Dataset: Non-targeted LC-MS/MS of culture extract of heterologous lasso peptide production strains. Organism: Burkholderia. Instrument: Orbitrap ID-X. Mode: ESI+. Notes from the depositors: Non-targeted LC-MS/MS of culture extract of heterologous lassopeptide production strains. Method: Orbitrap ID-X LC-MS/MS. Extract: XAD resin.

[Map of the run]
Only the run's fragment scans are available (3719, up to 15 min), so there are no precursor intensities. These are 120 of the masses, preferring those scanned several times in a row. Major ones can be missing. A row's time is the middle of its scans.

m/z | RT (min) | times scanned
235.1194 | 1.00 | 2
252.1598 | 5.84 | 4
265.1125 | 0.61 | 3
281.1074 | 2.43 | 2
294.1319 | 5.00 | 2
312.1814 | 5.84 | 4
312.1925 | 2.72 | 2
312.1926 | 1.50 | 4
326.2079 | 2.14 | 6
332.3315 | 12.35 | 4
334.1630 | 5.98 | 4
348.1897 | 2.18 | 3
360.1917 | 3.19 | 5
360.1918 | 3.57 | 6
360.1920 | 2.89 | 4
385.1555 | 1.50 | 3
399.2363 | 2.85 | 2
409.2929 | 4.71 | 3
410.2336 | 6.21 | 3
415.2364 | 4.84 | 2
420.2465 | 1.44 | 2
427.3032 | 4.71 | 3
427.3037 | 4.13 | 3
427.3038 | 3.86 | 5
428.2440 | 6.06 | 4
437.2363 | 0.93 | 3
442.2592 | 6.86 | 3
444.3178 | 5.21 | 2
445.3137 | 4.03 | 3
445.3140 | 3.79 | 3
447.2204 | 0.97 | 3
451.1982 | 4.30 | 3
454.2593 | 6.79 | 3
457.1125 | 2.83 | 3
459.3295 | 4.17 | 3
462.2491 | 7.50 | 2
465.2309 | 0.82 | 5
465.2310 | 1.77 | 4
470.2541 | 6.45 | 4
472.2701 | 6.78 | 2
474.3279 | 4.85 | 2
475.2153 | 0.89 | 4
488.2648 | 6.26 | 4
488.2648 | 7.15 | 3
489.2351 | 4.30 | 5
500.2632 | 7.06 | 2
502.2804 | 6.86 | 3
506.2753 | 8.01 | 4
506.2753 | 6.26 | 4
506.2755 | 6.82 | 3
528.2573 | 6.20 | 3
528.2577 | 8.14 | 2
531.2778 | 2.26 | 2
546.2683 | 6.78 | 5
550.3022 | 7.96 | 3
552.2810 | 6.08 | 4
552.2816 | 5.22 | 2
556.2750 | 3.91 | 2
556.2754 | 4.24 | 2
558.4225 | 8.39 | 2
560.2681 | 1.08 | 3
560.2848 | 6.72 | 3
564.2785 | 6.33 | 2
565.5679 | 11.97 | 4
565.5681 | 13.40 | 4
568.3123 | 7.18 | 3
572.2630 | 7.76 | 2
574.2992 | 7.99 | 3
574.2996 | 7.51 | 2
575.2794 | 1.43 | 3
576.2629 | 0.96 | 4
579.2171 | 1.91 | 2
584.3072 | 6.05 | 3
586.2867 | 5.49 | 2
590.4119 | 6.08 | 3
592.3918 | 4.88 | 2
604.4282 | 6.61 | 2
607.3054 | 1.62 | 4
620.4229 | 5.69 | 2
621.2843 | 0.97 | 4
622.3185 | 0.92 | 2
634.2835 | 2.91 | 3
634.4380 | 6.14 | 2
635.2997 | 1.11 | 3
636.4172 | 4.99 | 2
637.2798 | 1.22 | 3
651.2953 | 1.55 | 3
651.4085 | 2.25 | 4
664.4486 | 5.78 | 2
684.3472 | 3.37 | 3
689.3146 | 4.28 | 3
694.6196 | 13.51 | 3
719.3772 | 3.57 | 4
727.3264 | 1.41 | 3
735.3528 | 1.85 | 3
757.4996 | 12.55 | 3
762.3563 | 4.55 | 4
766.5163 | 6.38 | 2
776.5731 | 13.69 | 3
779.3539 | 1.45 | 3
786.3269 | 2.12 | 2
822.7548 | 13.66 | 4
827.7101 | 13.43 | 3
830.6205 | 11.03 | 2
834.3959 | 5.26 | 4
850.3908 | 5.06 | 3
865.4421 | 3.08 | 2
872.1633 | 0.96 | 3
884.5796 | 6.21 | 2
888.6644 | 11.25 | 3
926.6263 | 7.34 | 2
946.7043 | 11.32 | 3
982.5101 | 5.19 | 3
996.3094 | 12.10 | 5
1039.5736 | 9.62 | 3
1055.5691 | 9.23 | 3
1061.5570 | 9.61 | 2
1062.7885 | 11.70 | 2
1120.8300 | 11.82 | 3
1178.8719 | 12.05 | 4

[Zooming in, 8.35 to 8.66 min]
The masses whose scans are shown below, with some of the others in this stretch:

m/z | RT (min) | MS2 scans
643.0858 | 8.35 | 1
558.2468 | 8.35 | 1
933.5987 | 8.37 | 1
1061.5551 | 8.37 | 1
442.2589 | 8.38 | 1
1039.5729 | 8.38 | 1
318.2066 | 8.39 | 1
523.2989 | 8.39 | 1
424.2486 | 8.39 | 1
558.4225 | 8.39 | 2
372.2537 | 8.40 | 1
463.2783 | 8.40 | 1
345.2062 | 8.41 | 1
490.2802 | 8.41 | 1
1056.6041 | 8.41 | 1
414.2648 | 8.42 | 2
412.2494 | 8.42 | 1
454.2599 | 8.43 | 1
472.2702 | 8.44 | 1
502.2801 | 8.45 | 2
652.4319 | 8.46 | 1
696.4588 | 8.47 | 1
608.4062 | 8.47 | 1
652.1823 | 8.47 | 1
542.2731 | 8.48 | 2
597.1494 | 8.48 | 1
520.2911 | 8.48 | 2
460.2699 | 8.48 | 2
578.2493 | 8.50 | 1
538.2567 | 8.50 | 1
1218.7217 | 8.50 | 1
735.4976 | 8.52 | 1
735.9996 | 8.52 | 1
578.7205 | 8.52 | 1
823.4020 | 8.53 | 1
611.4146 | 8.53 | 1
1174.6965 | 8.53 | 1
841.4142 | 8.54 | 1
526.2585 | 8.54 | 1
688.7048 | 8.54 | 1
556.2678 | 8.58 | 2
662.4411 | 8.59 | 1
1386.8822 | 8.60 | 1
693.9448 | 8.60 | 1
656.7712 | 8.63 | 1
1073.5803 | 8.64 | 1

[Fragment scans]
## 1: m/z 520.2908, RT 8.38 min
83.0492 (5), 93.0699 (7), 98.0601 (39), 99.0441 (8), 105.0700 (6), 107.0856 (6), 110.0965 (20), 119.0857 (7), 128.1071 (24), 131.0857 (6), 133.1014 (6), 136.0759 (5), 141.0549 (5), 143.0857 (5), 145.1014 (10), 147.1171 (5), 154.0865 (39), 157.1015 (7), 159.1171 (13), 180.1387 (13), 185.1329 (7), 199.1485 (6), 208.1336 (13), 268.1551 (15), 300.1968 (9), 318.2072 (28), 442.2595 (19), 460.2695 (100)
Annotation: Composition C28H42NO8+; not identified further.
Annotated peaks: 460.2695 C26H38NO6+ (C2H4O2 lost) | 442.2595 C26H36NO5+ (C2H6O3 lost) | 318.2072 C19H28NO3+ | 300.1968 C19H26NO2+ | 268.1551 C14H22NO4+ | 208.1336 C12H18NO2+ | 199.1485 C15H19+ | 185.1329 C14H17+ | 180.1387 C11H18NO+ | 159.1171 C12H15+ | 157.1015 C12H13+ | 154.0865 C8H12NO2+ | 147.1171 C11H15+ | 145.1014 C11H13+ | 143.0857 C11H11+ | 141.0549 C7H9O3+ | 136.0759 C8H10NO+ | 131.0857 C10H11+ | 128.1071 C7H14NO+ | 119.0857 C9H11+ | 110.0965 C7H12N+ | 107.0856 C8H11+ | 105.0700 C8H9+ | 99.0441 C5H7O2+ | 98.0601 C5H8NO+ | 93.0699 C7H9+ | 83.0492 C5H7O+

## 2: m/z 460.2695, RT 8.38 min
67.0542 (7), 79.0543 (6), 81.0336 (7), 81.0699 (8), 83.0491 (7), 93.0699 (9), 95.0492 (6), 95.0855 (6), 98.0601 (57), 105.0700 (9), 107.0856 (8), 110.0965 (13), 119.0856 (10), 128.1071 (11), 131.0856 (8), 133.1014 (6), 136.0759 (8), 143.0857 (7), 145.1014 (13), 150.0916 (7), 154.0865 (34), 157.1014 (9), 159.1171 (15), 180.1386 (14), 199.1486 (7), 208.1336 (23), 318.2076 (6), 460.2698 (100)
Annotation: Composition C26H38NO6+; not identified further.
Annotated peaks: 460.2698 C26H38NO6+ precursor | 318.2076 C19H28NO3+ | 208.1336 C12H18NO2+ | 199.1486 C15H19+ | 180.1386 C11H18NO+ | 159.1171 C12H15+ | 157.1014 C12H13+ | 154.0865 C8H12NO2+ | 150.0916 C9H12NO+ | 145.1014 C11H13+ | 143.0857 C11H11+ | 136.0759 C8H10NO+ | 131.0856 C10H11+ | 128.1071 C7H14NO+ | 119.0856 C9H11+ | 110.0965 C7H12N+ | 107.0856 C8H11+ | 105.0700 C8H9+ | 98.0601 C5H8NO+ | 95.0855 C7H11+ | 95.0492 C6H7O+ | 93.0699 C7H9+ | 83.0491 C5H7O+ | 81.0699 C6H9+ | 81.0336 C5H5O+ | 79.0543 C6H7+ | 67.0542 C5H7+

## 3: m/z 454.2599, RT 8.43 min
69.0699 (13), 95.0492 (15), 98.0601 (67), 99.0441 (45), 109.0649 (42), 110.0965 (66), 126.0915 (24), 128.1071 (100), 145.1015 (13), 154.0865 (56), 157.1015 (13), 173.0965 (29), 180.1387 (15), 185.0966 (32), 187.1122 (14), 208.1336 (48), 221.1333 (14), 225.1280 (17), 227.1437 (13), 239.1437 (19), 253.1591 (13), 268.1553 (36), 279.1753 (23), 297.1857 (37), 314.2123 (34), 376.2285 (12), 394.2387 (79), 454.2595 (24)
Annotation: Composition C27H36NO5+; not identified further.
Annotated peaks: 454.2595 C27H36NO5+ precursor | 394.2387 C25H32NO3+ (C2H4O2 lost) | 376.2285 C25H30NO2+ (C2H6O3 lost) | 314.2123 C20H28NO2+ | 297.1857 C20H25O2+ | 279.1753 C20H23O+ | 268.1553 C14H22NO4+ | 253.1591 C18H21O+ | 239.1437 C17H19O+ | 227.1437 C16H19O+ | 225.1280 C16H17O+ | 221.1333 C17H17+ | 208.1336 C12H18NO2+ | 187.1122 C13H15O+ | 185.0966 C13H13O+ | 180.1387 C11H18NO+ | 173.0965 C12H13O+ | 157.1015 C12H13+ | 154.0865 C8H12NO2+ | 145.1015 C11H13+ | 128.1071 C7H14NO+ | 126.0915 C7H12NO+ | 110.0965 C7H12N+ | 109.0649 C7H9O+ | 99.0441 C5H7O2+ | 98.0601 C5H8NO+ | 95.0492 C6H7O+ | 69.0699 C5H9+

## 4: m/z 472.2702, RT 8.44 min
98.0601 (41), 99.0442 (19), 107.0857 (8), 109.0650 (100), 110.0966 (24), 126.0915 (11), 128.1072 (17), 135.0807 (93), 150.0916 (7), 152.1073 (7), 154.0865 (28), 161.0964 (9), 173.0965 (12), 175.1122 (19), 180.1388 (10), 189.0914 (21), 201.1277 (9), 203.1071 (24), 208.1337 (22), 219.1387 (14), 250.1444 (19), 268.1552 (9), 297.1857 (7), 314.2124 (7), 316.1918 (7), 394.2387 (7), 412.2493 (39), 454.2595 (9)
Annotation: Composition C27H38NO6+; not identified further.
Annotated peaks: 454.2595 C27H36NO5+ (H2O lost) | 412.2493 C25H34NO4+ (C2H4O2 lost) | 394.2387 C25H32NO3+ (C2H6O3 lost) | 316.1918 C19H26NO3+ | 314.2124 C20H28NO2+ | 297.1857 C20H25O2+ | 268.1552 C14H22NO4+ | 250.1444 C14H20NO3+ | 219.1387 C14H19O2+ | 208.1337 C12H18NO2+ | 203.1071 C13H15O2+ | 201.1277 C14H17O+ | 189.0914 C12H13O2+ | 180.1388 C11H18NO+ | 175.1122 C12H15O+ | 173.0965 C12H13O+ | 161.0964 C11H13O+ | 154.0865 C8H12NO2+ | 152.1073 C9H14NO+ | 150.0916 C9H12NO+ | 135.0807 C9H11O+ | 128.1072 C7H14NO+ | 126.0915 C7H12NO+ | 110.0966 C7H12N+ | 109.0650 C7H9O+ | 107.0857 C8H11+ | 99.0442 C5H7O2+ | 98.0601 C5H8NO+

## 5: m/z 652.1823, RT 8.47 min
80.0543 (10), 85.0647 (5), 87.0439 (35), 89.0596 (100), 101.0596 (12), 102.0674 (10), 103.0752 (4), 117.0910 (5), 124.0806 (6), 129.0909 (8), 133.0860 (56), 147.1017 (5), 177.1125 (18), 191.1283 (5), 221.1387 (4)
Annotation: Candidate ion formulas, none certain: C36H30NO11+, score 0.53. If C36H30NO11+: assigned product ions: 147.1017 C7H15O3+, 129.0909 C7H13O2+, 117.0910 C6H13O2+, 103.0752 C5H11O2+, 101.0596 C5H9O2+, 89.0596 C4H9O2+, 87.0439 C4H7O2+, 85.0647 C5H9O+. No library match.

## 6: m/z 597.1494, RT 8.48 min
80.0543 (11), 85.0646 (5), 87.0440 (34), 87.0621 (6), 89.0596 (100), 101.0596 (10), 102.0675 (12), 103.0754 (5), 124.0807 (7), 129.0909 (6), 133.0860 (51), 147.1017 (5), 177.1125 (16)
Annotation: By mass alone: 129.0909 C7H13O2+, 101.0596 C5H9O2+, 89.0596 C4H9O2+, 87.0440 C4H7O2+. Formula: undetermined. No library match.

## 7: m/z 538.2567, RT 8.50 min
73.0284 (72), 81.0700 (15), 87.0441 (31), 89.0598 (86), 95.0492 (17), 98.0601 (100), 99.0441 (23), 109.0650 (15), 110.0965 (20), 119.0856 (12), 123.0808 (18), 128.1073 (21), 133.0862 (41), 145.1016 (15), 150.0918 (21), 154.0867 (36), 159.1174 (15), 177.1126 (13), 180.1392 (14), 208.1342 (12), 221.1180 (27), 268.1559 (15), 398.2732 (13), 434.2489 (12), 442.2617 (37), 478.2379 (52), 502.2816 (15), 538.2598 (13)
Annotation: Tentative composition C28H41ClNO7+. This ion alone may not settle the call.
Annotated peaks: 538.2598 C28H41ClNO7+ precursor | 502.2816 C28H40NO7+ (HCl lost) | 478.2379 C26H37ClNO5+ (C2H4O2 lost) | 221.1180 C13H17O3+ | 208.1342 C12H18NO2+ | 180.1392 C11H18NO+ | 159.1174 C12H15+ | 154.0867 C8H12NO2+ | 150.0918 C9H12NO+ | 145.1016 C11H13+ | 128.1073 C7H14NO+ | 123.0808 C8H11O+ | 119.0856 C9H11+ | 110.0965 C7H12N+ | 109.0650 C7H9O+ | 99.0441 C5H7O2+ | 98.0601 C5H8NO+ | 95.0492 C6H7O+ | 87.0441 C4H7O2+ | 81.0700 C6H9+ | 73.0284 C3H5O2+

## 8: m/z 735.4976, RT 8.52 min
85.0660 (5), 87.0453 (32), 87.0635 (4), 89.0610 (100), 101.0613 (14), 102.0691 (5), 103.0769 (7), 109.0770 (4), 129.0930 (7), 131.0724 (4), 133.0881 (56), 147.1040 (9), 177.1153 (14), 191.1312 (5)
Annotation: Tentative composition C40H73NaO8P+. This ion alone may not settle the call.

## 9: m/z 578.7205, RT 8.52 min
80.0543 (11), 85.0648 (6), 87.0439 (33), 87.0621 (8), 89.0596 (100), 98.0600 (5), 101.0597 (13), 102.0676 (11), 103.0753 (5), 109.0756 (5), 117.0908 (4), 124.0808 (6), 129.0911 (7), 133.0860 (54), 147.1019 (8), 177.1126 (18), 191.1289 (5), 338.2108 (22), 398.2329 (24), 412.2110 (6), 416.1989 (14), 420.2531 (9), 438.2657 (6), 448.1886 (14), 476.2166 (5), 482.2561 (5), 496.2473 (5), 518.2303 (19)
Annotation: By mass alone: 147.1019 C7H15O3+, 129.0911 C7H13O2+, 101.0597 C5H9O2+, 98.0600 C5H8NO+, 89.0596 C4H9O2+, 87.0439 C4H7O2+, 85.0648 C5H9O+. Formula: undetermined. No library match.

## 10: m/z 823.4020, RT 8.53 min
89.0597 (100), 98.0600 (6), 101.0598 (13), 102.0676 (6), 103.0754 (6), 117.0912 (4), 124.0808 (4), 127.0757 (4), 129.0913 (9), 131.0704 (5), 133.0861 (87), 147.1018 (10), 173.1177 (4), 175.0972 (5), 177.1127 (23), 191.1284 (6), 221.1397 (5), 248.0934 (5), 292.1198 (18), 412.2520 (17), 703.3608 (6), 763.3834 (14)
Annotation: By mass alone: 147.1018 C7H15O3+, 129.0913 C7H13O2+, 103.0754 C5H11O2+, 101.0598 C5H9O2+, 98.0600 C5H8NO+, 89.0597 C4H9O2+. Formula: undetermined. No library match.

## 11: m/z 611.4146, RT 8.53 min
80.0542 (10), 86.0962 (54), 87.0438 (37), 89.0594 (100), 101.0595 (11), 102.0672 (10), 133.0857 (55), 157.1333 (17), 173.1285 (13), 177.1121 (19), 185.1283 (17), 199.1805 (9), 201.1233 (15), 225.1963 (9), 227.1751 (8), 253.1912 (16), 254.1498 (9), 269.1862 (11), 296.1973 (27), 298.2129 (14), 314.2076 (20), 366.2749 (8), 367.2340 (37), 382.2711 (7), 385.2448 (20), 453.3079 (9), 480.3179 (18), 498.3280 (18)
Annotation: Tentative composition C30H55N6O7+.
Annotated peaks: 498.3280 C24H44N5O6+ | 480.3179 C24H42N5O5+ | 453.3079 C23H41N4O5+ | 385.2448 C18H33N4O5+ | 382.2711 C20H36N3O4+ | 367.2340 C18H31N4O4+ | 366.2749 C20H36N3O3+ | 314.2076 C15H28N3O4+ | 298.2129 C15H28N3O3+ | 296.1973 C15H26N3O3+ | 269.1862 C14H25N2O3+ | 254.1498 C12H20N3O3+ | 253.1912 C14H25N2O2+ | 227.1751 C12H23N2O2+ | 225.1963 C13H25N2O+ | 201.1233 C9H17N2O3+ | 199.1805 C11H23N2O+ | 185.1283 C9H17N2O2+ | 173.1285 C8H17N2O2+ | 157.1333 C8H17N2O+ | 101.0595 C5H9O2+ | 87.0438 C4H7O2+ | 86.0962 C5H12N+

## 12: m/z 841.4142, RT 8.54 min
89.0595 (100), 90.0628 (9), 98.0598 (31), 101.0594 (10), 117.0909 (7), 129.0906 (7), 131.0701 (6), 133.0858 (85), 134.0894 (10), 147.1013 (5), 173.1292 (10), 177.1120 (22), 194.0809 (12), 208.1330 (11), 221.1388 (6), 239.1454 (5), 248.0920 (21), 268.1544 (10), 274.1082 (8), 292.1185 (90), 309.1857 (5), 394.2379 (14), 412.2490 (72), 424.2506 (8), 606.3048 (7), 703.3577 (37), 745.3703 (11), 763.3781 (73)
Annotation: By mass alone: 131.0701 C6H11O3+, 117.0909 C6H13O2+, 89.0595 C4H9O2+. Formula: undetermined. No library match.

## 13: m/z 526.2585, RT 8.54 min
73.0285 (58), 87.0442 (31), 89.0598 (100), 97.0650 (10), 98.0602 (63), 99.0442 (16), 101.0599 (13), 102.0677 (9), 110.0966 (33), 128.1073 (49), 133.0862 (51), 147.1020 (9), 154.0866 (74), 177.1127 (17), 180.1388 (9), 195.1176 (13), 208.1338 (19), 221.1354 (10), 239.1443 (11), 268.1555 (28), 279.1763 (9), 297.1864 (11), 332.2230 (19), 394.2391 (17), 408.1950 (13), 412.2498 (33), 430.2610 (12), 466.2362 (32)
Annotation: Tentative composition C27H41ClNO7+.
Annotated peaks: 466.2362 C25H37ClNO5+ (C2H4O2 lost) | 412.2498 C25H34NO4+ | 408.1950 C22H31ClNO4+ | 394.2391 C25H32NO3+ | 332.2230 C20H30NO3+ | 297.1864 C17H28ClNO+• | 268.1555 C14H22NO4+ | 239.1443 C14H22ClN+• | 208.1338 C12H18NO2+ | 195.1176 C15H15+ | 180.1388 C11H18NO+ | 154.0866 C8H12NO2+ | 147.1020 C7H15O3+ | 128.1073 C7H14NO+ | 110.0966 C7H12N+ | 101.0599 C5H9O2+ | 99.0442 C5H7O2+ | 98.0602 C5H8NO+ | 97.0650 C6H9O+ | 87.0442 C4H7O2+ | 73.0285 C3H5O2+

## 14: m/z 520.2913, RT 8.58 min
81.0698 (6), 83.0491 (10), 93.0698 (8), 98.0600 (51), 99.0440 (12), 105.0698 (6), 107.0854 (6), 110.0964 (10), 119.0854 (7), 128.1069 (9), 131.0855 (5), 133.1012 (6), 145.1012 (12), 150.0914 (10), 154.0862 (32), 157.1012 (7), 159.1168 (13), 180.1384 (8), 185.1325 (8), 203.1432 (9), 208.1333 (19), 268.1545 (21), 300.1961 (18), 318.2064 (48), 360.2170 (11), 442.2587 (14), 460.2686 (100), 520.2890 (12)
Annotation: Composition C28H42NO8+; not identified further.
Annotated peaks: 520.2890 C28H42NO8+ precursor | 460.2686 C26H38NO6+ (C2H4O2 lost) | 442.2587 C26H36NO5+ (C2H6O3 lost) | 360.2170 C21H30NO4+ | 318.2064 C19H28NO3+ | 300.1961 C19H26NO2+ | 268.1545 C14H22NO4+ | 208.1333 C12H18NO2+ | 203.1432 C14H19O+ | 185.1325 C14H17+ | 180.1384 C11H18NO+ | 159.1168 C12H15+ | 157.1012 C12H13+ | 154.0862 C8H12NO2+ | 150.0914 C9H12NO+ | 145.1012 C11H13+ | 131.0855 C10H11+ | 128.1069 C7H14NO+ | 119.0854 C9H11+ | 110.0964 C7H12N+ | 107.0854 C8H11+ | 105.0698 C8H9+ | 99.0440 C5H7O2+ | 98.0600 C5H8NO+ | 93.0698 C7H9+ | 83.0491 C5H7O+ | 81.0698 C6H9+

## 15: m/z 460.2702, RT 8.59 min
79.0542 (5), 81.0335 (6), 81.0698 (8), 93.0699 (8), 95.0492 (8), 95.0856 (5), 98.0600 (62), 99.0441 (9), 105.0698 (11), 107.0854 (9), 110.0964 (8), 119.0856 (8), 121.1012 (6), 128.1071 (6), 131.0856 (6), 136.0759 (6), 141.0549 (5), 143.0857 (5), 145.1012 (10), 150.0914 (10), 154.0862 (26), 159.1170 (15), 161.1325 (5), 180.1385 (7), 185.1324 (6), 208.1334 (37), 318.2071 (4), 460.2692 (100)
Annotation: Composition C26H38NO6+; not identified further.
Annotated peaks: 460.2692 C26H38NO6+ precursor | 318.2071 C19H28NO3+ | 208.1334 C12H18NO2+ | 185.1324 C14H17+ | 180.1385 C11H18NO+ | 161.1325 C12H17+ | 159.1170 C12H15+ | 154.0862 C8H12NO2+ | 150.0914 C9H12NO+ | 145.1012 C11H13+ | 143.0857 C11H11+ | 141.0549 C7H9O3+ | 136.0759 C8H10NO+ | 131.0856 C10H11+ | 128.1071 C7H14NO+ | 121.1012 C9H13+ | 119.0856 C9H11+ | 110.0964 C7H12N+ | 107.0854 C8H11+ | 105.0698 C8H9+ | 99.0441 C5H7O2+ | 98.0600 C5H8NO+ | 95.0856 C7H11+ | 95.0492 C6H7O+ | 93.0699 C7H9+ | 81.0698 C6H9+ | 81.0335 C5H5O+ | 79.0542 C6H7+

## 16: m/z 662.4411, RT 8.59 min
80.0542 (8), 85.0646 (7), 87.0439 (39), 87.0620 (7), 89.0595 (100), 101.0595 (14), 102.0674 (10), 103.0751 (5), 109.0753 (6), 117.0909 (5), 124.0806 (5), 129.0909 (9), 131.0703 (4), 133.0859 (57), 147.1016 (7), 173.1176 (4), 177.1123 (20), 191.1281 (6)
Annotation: By mass alone: 147.1016 C7H15O3+, 129.0909 C7H13O2+, 117.0909 C6H13O2+, 103.0751 C5H11O2+, 101.0595 C5H9O2+, 89.0595 C4H9O2+, 87.0439 C4H7O2+, 85.0646 C5H9O+. Formula: undetermined. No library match.

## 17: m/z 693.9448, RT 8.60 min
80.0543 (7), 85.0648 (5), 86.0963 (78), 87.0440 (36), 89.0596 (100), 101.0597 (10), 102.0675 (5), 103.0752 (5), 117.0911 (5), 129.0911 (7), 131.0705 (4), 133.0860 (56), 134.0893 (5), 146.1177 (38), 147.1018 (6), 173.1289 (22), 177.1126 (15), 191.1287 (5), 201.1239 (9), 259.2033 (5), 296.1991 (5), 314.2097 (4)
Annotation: By mass alone: 173.1289 C8H17N2O2+, 147.1018 C7H15O3+, 146.1177 C7H16NO2+, 129.0911 C7H13O2+, 101.0597 C5H9O2+, 89.0596 C4H9O2+, 87.0440 C4H7O2+, 86.0963 C5H12N+, 85.0648 C5H9O+. Formula: undetermined. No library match.

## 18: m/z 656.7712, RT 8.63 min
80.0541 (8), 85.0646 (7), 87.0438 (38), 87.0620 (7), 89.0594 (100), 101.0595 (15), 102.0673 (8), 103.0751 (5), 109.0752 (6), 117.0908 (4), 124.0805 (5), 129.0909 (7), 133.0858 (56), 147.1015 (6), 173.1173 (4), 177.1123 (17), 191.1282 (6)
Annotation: By mass alone: 147.1015 C7H15O3+, 129.0909 C7H13O2+, 89.0594 C4H9O2+, 87.0438 C4H7O2+, 85.0646 C5H9O+. Formula: undetermined. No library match.

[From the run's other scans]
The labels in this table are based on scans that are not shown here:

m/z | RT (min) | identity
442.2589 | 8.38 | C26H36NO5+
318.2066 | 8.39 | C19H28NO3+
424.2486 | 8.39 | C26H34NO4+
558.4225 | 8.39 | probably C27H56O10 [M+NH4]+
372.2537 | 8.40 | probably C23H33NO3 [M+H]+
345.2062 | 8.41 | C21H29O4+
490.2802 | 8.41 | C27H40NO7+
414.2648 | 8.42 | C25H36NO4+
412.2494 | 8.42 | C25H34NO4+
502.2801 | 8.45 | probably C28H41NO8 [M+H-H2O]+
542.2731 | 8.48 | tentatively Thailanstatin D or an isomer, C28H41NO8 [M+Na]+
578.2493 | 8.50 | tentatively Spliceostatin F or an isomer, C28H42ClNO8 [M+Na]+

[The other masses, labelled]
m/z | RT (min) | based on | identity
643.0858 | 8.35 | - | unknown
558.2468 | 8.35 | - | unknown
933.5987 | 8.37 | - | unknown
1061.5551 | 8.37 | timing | probably [2M+Na]+ of the molecule that gives 502.2801 (C28H41NO8)
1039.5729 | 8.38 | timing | probably [2M+H]+ of the molecule that gives 502.2801 (C28H41NO8)
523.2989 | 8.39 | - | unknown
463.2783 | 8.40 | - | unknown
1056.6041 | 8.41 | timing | probably [2M+NH4]+ of the molecule that gives 502.2801 (C28H41NO8)
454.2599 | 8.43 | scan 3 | C27H36NO5+
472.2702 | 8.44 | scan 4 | C27H38NO6+
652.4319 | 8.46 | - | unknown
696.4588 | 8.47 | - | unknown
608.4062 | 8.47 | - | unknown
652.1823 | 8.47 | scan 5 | unknown
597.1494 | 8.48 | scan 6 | unknown
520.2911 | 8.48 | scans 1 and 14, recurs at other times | C28H42NO8+ (perhaps background, or a peak's tail)
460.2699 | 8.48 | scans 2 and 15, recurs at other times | C26H38NO6+ (perhaps background, or a peak's tail)
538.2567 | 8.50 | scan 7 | tentatively C28H41ClNO7+
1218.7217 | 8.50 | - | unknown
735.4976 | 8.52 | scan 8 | tentatively C40H73NaO8P+
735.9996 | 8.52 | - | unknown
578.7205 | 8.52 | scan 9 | unknown
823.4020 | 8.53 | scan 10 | unknown
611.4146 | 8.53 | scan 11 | tentatively C30H55N6O7+
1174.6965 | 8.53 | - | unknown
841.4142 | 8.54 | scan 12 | unknown
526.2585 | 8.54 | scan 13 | tentatively C27H41ClNO7+
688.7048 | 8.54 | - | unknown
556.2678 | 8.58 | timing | probably [M+H]+ of the molecule that gives 578.2493 (tentatively Spliceostatin F or an isomer)
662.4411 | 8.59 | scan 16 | unknown
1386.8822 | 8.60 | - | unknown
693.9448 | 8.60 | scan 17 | unknown
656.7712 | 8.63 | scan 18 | unknown
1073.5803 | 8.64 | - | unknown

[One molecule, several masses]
- At 8.45 min, 4 masses probably come from one molecule, C28H41NO8: 502.2801 [M+H-H2O]+, 1039.5729 [2M+H]+, 1061.5551 [2M+Na]+ and 1056.6041 [2M+NH4]+.
- At 8.50 min, 2 masses probably come from one molecule, tentatively Spliceostatin F or an isomer (C28H42ClNO8): 578.2493 [M+Na]+ and 556.2678 [M+H]+.